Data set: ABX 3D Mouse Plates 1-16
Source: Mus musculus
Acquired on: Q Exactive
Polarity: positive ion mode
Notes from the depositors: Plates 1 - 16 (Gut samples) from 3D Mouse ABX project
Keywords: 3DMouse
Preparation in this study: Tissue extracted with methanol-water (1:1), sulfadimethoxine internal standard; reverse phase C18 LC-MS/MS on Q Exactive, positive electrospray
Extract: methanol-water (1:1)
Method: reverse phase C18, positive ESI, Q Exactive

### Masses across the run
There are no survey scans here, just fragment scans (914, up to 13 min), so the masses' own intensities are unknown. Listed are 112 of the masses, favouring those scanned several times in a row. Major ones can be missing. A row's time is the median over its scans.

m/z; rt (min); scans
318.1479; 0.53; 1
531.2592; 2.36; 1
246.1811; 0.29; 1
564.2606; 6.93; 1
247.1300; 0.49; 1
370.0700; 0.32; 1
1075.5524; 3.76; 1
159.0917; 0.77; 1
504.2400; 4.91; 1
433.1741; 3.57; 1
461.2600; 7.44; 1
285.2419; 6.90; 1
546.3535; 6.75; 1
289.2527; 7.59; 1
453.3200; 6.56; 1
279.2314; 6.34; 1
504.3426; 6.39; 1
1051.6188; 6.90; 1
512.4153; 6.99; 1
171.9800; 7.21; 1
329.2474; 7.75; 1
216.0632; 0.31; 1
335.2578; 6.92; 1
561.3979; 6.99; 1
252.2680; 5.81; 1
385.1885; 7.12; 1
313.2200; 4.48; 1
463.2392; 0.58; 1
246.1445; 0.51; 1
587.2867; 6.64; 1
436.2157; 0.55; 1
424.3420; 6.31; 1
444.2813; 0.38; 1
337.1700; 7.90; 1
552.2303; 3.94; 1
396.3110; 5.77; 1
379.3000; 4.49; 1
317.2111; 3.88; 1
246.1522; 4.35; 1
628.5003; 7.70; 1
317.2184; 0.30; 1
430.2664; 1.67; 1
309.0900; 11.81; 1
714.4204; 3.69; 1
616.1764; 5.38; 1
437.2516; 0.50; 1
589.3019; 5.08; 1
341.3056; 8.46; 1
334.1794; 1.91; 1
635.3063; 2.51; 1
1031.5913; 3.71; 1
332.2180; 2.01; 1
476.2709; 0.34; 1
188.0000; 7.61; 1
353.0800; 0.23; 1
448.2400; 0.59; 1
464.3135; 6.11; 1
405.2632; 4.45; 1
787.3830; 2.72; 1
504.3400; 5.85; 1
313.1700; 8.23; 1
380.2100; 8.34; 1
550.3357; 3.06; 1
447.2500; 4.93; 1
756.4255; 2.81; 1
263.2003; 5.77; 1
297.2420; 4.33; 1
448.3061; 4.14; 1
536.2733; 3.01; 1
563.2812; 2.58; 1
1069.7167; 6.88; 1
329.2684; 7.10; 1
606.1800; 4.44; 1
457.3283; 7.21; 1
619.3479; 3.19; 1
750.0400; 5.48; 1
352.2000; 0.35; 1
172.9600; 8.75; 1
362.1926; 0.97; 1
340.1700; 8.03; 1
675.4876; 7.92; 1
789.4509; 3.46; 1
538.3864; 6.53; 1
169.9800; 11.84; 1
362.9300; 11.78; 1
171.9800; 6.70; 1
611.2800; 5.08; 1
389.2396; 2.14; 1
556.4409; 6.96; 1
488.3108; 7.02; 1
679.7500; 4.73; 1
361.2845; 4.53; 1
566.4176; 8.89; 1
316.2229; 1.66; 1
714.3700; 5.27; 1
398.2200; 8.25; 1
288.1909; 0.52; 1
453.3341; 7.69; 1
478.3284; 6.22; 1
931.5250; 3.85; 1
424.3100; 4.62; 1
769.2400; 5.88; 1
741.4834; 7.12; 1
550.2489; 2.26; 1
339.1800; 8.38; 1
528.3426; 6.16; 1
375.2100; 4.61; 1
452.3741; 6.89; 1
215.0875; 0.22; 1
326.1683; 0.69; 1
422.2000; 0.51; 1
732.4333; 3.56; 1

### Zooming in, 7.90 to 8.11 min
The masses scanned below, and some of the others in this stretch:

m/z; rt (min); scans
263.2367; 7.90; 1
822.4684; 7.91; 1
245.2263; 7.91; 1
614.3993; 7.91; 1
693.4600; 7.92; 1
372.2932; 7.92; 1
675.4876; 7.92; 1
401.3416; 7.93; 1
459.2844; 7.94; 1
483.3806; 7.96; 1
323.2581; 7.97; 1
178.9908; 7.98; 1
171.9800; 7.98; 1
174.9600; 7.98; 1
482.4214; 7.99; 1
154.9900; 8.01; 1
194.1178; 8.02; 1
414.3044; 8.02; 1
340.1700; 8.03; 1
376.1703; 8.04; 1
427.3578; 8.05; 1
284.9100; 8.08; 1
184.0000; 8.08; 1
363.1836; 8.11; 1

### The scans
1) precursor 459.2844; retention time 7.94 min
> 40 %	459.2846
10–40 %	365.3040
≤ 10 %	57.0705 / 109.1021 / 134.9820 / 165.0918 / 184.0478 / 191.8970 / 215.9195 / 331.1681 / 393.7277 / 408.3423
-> Ion C22H45NaO6P+, likely [M+Na]+ of C22H45O6P; structure open. Another ion of the same compound would help confirm this.

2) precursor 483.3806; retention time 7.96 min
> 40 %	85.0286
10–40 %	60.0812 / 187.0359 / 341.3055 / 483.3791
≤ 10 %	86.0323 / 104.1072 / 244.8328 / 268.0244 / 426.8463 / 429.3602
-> Best ion formula, uncertain: C30H52NaO3+. This scan alone may not settle the call.

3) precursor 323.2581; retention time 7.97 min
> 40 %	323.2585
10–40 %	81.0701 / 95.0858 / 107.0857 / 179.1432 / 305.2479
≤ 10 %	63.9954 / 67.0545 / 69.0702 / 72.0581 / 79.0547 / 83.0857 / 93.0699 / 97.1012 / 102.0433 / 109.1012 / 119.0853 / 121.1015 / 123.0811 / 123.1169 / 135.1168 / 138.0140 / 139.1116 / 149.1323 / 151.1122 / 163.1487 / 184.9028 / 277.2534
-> Assigned ions: 305.2479 C20H33O2+, 107.0857 C8H11+. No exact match. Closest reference: FA 18:4 ethyl ester ([M+H]+ 305.2475), shifted by +18.0106 (+H2O). (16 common, 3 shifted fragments) Ion formula C20H35O3+. The formula is firmer than the structure.

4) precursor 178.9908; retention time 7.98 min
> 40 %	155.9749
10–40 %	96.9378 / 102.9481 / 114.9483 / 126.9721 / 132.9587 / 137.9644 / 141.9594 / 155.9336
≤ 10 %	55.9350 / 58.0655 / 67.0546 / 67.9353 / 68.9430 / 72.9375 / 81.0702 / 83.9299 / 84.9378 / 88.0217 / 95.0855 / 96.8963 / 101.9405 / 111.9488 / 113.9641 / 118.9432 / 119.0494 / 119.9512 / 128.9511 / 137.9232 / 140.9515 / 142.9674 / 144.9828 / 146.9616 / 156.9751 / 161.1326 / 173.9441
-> Likely inorganic or metal-containing ion.

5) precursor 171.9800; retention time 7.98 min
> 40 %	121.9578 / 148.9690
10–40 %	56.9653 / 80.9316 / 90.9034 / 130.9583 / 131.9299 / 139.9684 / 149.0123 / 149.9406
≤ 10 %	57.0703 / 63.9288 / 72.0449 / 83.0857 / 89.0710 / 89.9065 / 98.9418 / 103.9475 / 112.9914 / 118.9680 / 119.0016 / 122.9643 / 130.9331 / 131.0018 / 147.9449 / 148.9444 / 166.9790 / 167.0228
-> Likely inorganic or metal-containing ion.

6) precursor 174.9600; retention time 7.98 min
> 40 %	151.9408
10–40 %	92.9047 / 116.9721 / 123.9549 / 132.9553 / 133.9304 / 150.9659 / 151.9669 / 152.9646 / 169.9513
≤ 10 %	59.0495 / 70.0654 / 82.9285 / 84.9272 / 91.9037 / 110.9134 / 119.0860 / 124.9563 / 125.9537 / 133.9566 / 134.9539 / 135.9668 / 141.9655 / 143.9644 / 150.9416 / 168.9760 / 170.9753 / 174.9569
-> Likely inorganic or metal-containing ion.

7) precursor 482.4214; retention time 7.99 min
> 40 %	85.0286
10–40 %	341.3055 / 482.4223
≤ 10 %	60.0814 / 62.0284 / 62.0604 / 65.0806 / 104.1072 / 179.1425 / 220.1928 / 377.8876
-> Ion formula C29H56NO4+; adduct and structure open. Likely class: Fatty Acyls.

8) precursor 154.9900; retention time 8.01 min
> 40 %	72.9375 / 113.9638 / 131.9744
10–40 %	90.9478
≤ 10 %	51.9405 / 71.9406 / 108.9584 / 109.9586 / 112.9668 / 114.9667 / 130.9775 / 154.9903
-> Likely inorganic or metal-containing ion.

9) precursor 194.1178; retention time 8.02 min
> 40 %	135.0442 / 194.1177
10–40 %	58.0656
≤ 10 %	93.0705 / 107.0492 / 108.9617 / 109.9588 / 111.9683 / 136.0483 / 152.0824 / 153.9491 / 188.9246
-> [M]+ of C11H16NO2; best candidate, uncertain: (4-carboxyphenyl)methyl-trimethylazanium, C[N+](C)(C)Cc1ccc(C(=O)O)cc1.
Structure candidates for C11H16NO2 [M]+, most likely first: (4-carboxyphenyl)methyl-trimethylazanium, C[N+](C)(C)Cc1ccc(C(=O)O)cc1, p=0.58 | (3-carboxyphenyl)methyl-trimethylazanium, C[N+](C)(C)Cc1cccc(C(=O)O)c1, p=0.06 | none of these, p=0.36

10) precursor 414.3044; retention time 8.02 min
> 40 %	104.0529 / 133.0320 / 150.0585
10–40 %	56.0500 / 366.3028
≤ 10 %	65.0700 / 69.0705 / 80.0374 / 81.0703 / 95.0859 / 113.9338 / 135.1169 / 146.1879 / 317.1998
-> Likely the lipid FA 18:1 amide of methionine (C23H43NO3S, [M+H]+).

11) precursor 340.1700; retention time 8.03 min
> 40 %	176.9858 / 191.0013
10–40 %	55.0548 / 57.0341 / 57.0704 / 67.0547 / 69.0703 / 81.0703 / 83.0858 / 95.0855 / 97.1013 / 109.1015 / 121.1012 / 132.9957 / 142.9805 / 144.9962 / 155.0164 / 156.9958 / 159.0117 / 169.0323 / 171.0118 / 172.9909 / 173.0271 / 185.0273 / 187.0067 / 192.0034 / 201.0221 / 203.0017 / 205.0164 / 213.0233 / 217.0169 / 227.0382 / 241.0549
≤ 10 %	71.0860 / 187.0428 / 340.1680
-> Low-mass fragments fit 95.0855 C7H11+, 83.0858 C6H11+, 81.0703 C6H9+, 69.0703 C5H9+, 67.0547 C5H7+.

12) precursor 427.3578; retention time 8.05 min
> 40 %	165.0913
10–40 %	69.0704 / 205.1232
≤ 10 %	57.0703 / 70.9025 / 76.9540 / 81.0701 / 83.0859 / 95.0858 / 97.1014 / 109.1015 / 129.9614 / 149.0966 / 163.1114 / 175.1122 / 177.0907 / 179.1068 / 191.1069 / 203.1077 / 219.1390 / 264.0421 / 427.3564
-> Fragments: 205.1232 C13H17O2+, 191.1069 C12H15O2+, 165.0913 C10H13O2+, 69.0704 C5H9+. Ion C29H47O2+, likely [M+H]+ of C29H46O2; structure open. Likely class: Prenol lipids.
Structure candidates for C29H46O2 [M+H]+, most likely first: CC(C)=CCCC(C)=CCCC(C)CCCC1(C)CCc2c(C)c(O)c(C)c(C)c2O1, p=0.49 | none of these, p=0.51

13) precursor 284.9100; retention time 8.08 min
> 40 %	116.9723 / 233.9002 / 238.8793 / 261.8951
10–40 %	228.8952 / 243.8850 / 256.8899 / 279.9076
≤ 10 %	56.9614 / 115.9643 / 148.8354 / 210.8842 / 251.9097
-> Likely inorganic or metal-containing ion.

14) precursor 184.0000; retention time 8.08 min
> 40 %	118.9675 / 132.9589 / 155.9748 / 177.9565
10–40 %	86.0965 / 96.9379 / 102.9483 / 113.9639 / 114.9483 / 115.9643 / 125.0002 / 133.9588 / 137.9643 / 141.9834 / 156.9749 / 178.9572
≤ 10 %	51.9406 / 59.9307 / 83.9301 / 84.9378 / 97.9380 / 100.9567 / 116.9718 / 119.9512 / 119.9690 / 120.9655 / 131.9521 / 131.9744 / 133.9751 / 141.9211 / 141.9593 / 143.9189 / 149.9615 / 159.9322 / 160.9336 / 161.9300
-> Likely inorganic or metal-containing ion.

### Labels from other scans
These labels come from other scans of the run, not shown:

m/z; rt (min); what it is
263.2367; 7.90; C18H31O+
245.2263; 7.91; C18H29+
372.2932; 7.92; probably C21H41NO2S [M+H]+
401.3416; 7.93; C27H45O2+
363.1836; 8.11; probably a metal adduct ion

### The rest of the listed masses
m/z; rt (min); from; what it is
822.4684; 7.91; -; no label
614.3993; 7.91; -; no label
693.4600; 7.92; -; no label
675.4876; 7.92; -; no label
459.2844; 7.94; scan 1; probably C22H45O6P [M+Na]+
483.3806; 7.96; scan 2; tentatively C30H52NaO3+
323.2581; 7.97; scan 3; C20H35O3+
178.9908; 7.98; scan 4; probably an inorganic or metal-containing ion
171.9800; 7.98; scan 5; probably an inorganic or metal-containing ion
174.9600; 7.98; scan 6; probably an inorganic or metal-containing ion
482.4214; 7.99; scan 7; C29H56NO4+
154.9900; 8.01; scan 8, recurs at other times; probably an inorganic or metal-containing ion (perhaps background, or a peak's tail)
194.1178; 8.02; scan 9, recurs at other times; tentatively (4-carboxyphenyl)methyl-trimethylazanium, C11H16NO2 [M]+, usually a lab contaminant (perhaps background, or a peak's tail)
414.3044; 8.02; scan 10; likely FA 18:1 amide of methionine, C23H43NO3S [M+H]+
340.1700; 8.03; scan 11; no label
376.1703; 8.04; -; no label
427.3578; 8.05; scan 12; probably C29H46O2 [M+H]+
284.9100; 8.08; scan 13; probably an inorganic or metal-containing ion
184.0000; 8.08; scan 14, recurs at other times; probably an inorganic or metal-containing ion (perhaps background, or a peak's tail)